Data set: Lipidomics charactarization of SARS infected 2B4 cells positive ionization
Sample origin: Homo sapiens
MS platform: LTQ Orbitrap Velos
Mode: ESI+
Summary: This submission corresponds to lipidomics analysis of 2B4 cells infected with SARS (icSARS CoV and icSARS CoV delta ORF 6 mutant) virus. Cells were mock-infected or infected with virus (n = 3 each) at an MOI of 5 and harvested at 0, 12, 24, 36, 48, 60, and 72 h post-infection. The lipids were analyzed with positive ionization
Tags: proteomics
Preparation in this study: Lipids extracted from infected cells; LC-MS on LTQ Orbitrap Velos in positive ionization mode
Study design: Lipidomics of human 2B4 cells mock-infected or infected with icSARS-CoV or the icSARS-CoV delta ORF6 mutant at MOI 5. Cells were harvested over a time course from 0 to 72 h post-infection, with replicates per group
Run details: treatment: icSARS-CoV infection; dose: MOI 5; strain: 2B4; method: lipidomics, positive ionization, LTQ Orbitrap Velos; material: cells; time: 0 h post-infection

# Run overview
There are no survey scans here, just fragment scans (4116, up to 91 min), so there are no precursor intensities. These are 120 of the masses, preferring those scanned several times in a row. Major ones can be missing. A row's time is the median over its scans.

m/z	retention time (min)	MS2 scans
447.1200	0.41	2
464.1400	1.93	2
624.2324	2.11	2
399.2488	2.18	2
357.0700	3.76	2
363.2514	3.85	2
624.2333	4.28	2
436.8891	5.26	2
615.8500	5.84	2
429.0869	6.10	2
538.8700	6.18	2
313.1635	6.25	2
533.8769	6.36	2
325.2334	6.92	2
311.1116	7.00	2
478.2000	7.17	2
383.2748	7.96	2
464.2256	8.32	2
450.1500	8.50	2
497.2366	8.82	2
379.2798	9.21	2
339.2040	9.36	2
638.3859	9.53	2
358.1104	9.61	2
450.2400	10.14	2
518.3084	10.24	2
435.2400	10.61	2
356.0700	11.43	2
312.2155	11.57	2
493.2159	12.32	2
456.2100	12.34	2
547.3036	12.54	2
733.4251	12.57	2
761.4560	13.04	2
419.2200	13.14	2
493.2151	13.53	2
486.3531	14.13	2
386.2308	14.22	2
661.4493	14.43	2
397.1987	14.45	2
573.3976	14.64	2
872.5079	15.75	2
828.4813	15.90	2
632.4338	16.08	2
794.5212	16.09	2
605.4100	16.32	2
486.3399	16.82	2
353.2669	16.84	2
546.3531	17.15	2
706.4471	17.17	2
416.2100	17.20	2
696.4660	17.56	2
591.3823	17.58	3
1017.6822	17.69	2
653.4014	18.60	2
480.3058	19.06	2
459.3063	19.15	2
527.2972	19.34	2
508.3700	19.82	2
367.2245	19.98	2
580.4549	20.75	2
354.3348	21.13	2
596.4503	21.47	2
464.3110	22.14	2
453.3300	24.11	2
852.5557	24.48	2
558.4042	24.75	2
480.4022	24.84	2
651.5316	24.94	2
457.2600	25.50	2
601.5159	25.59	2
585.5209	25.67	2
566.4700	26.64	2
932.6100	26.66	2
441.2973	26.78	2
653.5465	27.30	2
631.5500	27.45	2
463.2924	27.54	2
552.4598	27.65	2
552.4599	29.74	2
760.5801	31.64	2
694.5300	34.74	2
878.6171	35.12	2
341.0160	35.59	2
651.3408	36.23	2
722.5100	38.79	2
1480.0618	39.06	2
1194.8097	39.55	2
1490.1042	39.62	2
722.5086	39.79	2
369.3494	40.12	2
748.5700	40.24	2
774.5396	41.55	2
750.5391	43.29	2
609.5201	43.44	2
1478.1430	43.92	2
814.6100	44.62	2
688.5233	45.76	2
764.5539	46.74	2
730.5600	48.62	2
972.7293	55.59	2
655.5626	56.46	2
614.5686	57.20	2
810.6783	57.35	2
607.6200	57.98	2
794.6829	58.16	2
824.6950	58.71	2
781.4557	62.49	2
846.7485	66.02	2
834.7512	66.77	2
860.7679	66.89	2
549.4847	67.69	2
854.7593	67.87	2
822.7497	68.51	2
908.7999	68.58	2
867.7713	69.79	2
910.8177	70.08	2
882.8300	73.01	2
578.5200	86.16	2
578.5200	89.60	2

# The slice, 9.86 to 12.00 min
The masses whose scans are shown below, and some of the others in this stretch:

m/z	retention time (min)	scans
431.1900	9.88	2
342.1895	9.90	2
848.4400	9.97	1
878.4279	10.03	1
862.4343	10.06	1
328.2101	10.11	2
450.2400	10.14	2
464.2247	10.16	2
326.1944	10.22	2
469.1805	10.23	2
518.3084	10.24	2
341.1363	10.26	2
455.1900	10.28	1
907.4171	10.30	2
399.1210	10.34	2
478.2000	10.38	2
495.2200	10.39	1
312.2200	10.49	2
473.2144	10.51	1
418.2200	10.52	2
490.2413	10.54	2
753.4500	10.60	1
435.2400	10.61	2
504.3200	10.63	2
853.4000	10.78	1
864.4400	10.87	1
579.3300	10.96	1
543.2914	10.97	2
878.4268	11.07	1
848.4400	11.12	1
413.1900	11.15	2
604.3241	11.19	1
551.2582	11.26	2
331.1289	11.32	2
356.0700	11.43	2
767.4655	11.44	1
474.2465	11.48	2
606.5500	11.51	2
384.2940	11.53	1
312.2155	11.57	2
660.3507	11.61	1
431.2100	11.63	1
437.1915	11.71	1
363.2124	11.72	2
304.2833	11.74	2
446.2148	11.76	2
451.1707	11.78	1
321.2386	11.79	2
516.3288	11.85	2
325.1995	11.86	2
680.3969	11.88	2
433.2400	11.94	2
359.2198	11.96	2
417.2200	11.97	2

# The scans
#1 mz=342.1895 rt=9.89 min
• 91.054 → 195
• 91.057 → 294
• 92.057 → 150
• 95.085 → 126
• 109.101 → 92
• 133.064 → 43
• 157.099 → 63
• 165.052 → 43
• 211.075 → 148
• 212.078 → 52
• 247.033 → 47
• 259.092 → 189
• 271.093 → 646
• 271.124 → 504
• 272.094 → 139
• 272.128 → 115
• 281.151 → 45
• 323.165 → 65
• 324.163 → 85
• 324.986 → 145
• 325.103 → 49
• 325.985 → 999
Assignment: Low-mass fragments fit 109.101 C8H13+, 95.085 C7H11+, 91.054 C7H7+.

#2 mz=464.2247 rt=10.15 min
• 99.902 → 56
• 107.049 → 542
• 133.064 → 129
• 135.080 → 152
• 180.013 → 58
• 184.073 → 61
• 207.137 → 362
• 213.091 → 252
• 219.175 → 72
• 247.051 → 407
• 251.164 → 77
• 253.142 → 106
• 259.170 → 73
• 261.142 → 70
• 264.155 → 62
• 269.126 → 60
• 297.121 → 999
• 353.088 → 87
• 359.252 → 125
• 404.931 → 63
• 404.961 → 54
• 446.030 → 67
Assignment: Likely formula C24H30O8 ([M+NH4]+, ion C24H34NO8+). This ion alone may not settle the call. (p = 0.77).
Peak assignments:
  107.049 C7H7O+
  133.064 C9H9O+
  135.080 C9H11O+
  180.013 C4H6NO7+
  207.137 C13H19O2+
  213.091 C14H13O2+
  251.164 C15H23O3+
  253.142 C14H21O4+

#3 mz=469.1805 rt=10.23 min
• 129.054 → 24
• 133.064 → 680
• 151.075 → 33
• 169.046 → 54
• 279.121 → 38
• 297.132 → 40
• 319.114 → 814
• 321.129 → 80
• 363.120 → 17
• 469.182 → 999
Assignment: Comes out with scan 2, and the two masses fit one molecule, C24H30O8, as [M+NH4]+ there and [M+Na]+ here. The ion is then C24H30NaO8+.
Peak assignments:
  133.064 C9H9O+
  169.046 C6H10NaO4+
  279.121 C15H19O5+
  297.132 C15H21O6+
  319.114 C15H20NaO6+
  321.129 C15H22NaO6+
  469.182 C24H30NaO8+ (precursor)

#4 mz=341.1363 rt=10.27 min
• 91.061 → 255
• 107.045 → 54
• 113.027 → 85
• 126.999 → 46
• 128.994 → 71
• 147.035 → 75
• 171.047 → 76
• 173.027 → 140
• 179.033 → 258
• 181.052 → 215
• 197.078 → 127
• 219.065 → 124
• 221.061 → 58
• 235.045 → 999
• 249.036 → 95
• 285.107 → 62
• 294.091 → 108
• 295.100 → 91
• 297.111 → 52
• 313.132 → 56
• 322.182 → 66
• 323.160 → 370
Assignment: Ion formula C20H21O5+; adduct and structure open. This scan alone may not settle the call. Some main peaks are unassigned, so the spectrum may be mixed.

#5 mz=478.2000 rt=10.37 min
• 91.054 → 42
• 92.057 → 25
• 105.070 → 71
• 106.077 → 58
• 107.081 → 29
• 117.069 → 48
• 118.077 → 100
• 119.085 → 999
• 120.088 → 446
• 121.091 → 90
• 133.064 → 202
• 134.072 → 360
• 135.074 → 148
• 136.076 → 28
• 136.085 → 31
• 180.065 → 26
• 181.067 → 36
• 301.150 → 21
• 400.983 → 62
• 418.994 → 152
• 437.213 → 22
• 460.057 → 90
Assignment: Low-mass fragments fit 119.085 C9H11+, 105.070 C8H9+.

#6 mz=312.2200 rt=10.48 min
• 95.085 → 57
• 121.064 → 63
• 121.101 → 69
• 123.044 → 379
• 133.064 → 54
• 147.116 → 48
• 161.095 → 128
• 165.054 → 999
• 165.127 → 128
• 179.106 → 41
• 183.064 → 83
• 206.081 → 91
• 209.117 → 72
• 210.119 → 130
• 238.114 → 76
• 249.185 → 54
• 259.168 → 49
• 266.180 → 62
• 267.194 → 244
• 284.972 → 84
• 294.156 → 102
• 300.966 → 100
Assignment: Low-mass fragments fit 121.101 C9H13+, 95.085 C7H11+.

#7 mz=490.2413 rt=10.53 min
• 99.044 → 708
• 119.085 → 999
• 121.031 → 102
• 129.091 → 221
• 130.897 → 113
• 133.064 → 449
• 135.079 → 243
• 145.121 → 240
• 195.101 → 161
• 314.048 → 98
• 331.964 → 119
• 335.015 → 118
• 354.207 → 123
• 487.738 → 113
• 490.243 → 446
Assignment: Low-mass fragments fit 129.091 C7H13O2+, 119.085 C9H11+, 99.044 C5H7O2+.

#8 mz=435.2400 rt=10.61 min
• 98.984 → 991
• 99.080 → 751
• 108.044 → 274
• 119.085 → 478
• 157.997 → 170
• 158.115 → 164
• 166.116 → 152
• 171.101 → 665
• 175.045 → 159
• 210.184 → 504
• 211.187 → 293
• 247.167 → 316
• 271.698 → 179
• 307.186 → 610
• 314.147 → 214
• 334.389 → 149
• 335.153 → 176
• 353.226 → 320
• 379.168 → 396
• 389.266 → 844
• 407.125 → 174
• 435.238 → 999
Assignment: Low-mass fragments fit 119.085 C9H11+, 108.044 C6H6NO+, 99.080 C6H11O+.

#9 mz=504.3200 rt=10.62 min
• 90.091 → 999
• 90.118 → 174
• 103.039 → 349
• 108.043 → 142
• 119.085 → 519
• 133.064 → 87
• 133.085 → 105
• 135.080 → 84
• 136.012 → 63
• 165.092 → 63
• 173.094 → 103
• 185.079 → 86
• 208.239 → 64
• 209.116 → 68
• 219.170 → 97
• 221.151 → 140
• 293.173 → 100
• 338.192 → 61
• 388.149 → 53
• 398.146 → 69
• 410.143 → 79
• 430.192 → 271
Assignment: Low-mass fragments fit 135.080 C9H11O+, 119.085 C9H11+, 103.039 C4H7O3+, 90.091 C4H12NO+. Tentative formulas, best first: C31H42N3O3+, score 0.24.

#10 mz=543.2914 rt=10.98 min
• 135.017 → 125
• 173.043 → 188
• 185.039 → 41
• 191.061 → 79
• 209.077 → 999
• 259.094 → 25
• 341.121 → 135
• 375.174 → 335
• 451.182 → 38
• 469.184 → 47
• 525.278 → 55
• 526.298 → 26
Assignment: Ion formula probably C31H43O8+. This scan alone may not settle the call. Some main peaks are unassigned, so the spectrum may be mixed.

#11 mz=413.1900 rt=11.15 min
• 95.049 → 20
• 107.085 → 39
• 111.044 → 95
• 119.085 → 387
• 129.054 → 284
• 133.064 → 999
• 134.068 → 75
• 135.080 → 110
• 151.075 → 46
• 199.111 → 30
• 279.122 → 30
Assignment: Tentative formulas, best first: C19H29N2O8+, score 0.72. Under C19H29N2O8+: fragments: 151.075 C9H11O2+, 135.080 C9H11O+, 133.064 C9H9O+, 129.054 C6H9O3+, 119.085 C9H11+, 111.044 C6H7O2+.

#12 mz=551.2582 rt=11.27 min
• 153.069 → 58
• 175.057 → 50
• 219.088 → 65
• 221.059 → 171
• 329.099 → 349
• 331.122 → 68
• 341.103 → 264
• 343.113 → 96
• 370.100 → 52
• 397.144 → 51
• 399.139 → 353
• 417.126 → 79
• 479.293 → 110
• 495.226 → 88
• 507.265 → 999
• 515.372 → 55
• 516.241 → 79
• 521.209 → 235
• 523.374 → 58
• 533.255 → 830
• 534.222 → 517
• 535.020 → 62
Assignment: Ion formula probably C30H40NaO8+.

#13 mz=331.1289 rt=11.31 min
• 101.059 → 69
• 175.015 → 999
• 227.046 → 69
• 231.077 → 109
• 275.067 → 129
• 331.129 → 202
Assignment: Ion formula probably C15H24O6P+. (p = 0.50).
Chance of each structure for C15H23O6P [M+H]+:
  CCCCOP(=O)(OCC1(CO)COC1)Oc1ccccc1 (in silico) 15%
  other 85%
Peak assignments:
  101.059 C5H9O2+
  175.015 C6H8O4P+
  227.046 C10H12O4P+
  231.077 C10H16O4P+
  275.067 C11H16O6P+
  331.129 C15H24O6P+ (precursor)

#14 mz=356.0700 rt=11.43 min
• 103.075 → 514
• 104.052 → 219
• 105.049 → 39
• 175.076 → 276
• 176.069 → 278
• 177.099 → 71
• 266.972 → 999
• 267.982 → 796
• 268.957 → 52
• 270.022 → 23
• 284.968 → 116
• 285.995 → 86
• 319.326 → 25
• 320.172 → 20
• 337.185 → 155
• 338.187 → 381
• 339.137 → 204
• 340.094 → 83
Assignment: Ion formula probably C16H19ClNO4S+. (p = 0.57).
Peak assignments:
  103.075 C5H11O2+
  104.052 C4H10NS+
  176.069 C10H10NO2+
  267.982 C11H7ClNO3S+

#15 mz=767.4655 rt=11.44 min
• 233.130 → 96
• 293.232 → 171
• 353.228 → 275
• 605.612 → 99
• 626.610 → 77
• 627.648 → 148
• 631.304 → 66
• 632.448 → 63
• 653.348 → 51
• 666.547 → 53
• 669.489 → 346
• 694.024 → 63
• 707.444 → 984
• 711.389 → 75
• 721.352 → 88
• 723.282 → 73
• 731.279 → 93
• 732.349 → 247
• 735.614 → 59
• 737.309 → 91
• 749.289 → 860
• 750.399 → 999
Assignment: Neutral losses: C2H4O2 to 707.444, H3PO4 to 669.489.

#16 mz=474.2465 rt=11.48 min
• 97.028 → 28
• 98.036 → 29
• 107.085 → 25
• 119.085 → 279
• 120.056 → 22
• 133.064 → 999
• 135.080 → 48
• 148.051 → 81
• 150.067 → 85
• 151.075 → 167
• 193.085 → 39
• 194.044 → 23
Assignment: Ion formula probably C26H36NO7+. This scan alone may not settle the call. (p = 0.74).
Peak assignments:
  119.085 C9H11+
  133.064 C9H9O+
  135.080 C9H11O+
  151.075 C9H11O2+

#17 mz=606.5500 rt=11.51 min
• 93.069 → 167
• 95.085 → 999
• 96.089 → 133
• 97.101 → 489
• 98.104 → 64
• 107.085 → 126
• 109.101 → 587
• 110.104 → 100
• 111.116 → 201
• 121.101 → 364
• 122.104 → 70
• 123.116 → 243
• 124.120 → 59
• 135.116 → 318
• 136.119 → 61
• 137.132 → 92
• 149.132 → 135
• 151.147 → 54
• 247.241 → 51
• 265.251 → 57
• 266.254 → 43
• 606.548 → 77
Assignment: Low-mass fragments fit 151.147 C11H19+, 149.132 C11H17+, 137.132 C10H17+, 135.116 C10H15+, 123.116 C9H15+, 121.101 C9H13+, 111.116 C8H15+, 109.101 C8H13+, 107.085 C8H11+, 97.101 C7H13+, 95.085 C7H11+, 93.069 C7H9+.

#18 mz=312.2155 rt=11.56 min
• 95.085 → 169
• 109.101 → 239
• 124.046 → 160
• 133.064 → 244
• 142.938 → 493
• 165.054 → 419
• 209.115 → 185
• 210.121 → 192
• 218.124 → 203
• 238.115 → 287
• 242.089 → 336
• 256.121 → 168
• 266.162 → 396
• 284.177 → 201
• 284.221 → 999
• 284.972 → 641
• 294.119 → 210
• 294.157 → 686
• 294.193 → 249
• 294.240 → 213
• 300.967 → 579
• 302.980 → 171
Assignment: Ion formula probably C17H30NO4+.

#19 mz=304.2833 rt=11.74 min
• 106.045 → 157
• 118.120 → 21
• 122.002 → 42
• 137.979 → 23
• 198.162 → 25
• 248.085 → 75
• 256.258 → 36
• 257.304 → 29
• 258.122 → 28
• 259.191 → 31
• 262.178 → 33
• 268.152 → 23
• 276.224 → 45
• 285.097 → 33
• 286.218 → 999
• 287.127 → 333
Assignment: Ion formula C17H38NO3+; adduct and structure open. This scan alone may not settle the call. Some main peaks are unassigned, so the spectrum may be mixed.

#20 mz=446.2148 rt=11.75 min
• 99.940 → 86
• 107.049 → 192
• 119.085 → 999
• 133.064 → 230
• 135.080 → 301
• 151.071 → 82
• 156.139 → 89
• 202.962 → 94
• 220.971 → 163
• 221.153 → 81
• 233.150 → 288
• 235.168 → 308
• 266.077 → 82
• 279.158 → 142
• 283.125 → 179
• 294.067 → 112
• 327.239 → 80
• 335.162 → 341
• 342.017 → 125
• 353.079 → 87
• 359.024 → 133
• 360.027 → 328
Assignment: Ion formula probably C24H32NO7+. (p = 0.53).
Peak assignments:
  107.049 C7H7O+
  119.085 C9H11+
  133.064 C9H9O+
  135.080 C9H11O+
  221.153 C14H21O2+
  235.168 C15H23O2+
  279.158 C16H23O4+
  335.162 C22H23O3+

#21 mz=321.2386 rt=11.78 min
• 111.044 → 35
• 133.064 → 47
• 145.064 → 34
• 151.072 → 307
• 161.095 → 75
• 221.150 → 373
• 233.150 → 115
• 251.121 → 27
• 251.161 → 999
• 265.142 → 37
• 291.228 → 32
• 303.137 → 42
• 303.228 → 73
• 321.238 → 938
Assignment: Tentative formulas, best first: C18H34NaO3+, score 0.18.

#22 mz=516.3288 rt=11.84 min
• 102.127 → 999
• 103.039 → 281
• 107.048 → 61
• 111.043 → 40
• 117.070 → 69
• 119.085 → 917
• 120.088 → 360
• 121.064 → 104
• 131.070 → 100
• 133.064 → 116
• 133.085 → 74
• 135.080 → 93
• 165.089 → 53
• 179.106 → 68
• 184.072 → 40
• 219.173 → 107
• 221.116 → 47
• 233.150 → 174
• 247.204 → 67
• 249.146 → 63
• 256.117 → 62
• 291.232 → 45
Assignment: Low-mass fragments fit 133.085 C6H13O3+, 131.070 C6H11O3+, 121.064 C8H9O+, 119.085 C9H11+, 117.070 C9H9+, 103.039 C4H7O3+, 102.127 C6H16N+.

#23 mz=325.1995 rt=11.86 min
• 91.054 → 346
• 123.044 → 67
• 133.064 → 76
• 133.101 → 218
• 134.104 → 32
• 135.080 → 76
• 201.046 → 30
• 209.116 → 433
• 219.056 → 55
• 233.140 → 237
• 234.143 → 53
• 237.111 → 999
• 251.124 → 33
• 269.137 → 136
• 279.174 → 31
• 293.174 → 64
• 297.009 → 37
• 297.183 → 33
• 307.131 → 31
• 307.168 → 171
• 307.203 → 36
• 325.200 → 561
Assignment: Ion formula probably C18H29O5+. This scan alone may not settle the call. (p = 0.67).
Peak assignments:
  91.054 C7H7+
  123.044 C7H7O2+
  133.064 C9H9O+
  133.101 C10H13+
  135.080 C9H11O+
  209.116 C12H17O3+
  237.111 C13H17O4+
  269.137 C14H21O5+
  293.174 C17H25O4+
  325.200 C18H29O5+ (precursor)

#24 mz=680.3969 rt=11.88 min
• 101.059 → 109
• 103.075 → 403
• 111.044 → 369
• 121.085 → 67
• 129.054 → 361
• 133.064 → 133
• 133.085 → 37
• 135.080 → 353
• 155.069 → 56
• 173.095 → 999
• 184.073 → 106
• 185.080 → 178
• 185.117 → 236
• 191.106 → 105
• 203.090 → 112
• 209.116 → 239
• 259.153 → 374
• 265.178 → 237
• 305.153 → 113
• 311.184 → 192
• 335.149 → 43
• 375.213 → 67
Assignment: Tentative formulas, best first: C36H58NO11+, score 0.64. The first would be C36H54O11 as [M+NH4]+. Under C36H58NO11+: assigned ions: 311.184 C17H27O5+, 305.153 C21H21O2+, 265.178 C16H25O3+, 259.153 C13H23O5+, 209.116 C12H17O3+, 203.090 C9H15O5+, 191.106 C12H15O2+, 185.117 C10H17O3+, 185.080 C9H13O4+, 173.095 C12H13O+, 155.069 C8H11O3+, 135.080 C9H11O+, 133.064 C9H9O+, 129.054 C6H9O3+, 121.085 C5H13O3+, 111.044 C6H7O2+, 103.075 C5H11O2+, 101.059 C5H9O2+.

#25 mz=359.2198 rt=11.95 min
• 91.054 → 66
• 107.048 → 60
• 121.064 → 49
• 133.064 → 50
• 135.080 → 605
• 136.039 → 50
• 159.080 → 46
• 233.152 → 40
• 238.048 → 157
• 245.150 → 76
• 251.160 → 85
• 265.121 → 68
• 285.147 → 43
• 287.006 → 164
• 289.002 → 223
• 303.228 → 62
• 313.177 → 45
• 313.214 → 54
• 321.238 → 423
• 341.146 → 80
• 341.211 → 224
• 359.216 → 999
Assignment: Neutral losses: H2O to 341.211. Low-mass fragments fit 91.054 C7H7+.

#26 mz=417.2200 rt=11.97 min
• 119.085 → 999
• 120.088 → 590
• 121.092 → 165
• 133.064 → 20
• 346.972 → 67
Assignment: Low-mass fragments fit 119.085 C9H11+. Tentative formulas, best first: C19H33N2O8+, score 0.15.

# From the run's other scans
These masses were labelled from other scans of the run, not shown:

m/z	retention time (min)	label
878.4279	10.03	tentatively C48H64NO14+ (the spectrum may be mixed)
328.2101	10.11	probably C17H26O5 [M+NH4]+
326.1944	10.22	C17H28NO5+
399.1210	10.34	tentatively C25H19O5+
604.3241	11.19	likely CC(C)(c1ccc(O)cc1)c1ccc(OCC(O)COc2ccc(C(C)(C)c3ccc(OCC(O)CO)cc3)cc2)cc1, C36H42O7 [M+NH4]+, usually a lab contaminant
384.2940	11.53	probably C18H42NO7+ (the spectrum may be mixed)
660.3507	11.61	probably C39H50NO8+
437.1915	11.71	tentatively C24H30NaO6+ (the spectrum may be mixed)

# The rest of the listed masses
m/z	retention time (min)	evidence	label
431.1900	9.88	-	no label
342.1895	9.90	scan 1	no label
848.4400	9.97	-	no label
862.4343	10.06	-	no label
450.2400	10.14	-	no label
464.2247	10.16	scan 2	probably C24H30O8 [M+NH4]+
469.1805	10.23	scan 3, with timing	probably [M+Na]+ of the molecule that gives 464.2247 (C24H30O8)
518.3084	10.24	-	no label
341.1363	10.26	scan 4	probably C20H21O5+ (the spectrum may be mixed)
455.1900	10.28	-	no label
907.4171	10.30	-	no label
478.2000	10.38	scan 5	no label
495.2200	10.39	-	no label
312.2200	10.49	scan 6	no label
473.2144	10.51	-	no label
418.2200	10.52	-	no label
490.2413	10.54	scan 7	no label
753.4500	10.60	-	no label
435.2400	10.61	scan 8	no label
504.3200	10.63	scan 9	no label
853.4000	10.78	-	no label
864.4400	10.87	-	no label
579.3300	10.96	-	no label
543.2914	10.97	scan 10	tentatively C31H43O8+ (the spectrum may be mixed)
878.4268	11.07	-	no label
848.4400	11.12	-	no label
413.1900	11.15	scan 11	no label
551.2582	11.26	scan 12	tentatively C30H40NaO8+
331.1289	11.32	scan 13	tentatively C15H24O6P+
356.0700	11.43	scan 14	tentatively C16H19ClNO4S+
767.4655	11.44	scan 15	no label
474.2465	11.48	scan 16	tentatively C26H36NO7+
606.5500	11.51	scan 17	no label
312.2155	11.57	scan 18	tentatively C17H30NO4+
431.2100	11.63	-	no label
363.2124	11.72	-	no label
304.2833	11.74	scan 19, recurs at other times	probably C17H38NO3+ (the spectrum may be mixed) (perhaps background, or a peak's tail)
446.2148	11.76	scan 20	tentatively C24H32NO7+
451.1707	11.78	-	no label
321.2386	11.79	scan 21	no label
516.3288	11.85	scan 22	no label
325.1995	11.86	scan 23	tentatively C18H29O5+
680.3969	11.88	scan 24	no label
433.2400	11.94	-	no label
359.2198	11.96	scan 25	no label
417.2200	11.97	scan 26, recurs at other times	no label (perhaps background, or a peak's tail)

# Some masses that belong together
- At 10.16 min, 2 masses probably come from one molecule, C24H30O8: 464.2247 [M+NH4]+ and 469.1805 [M+Na]+.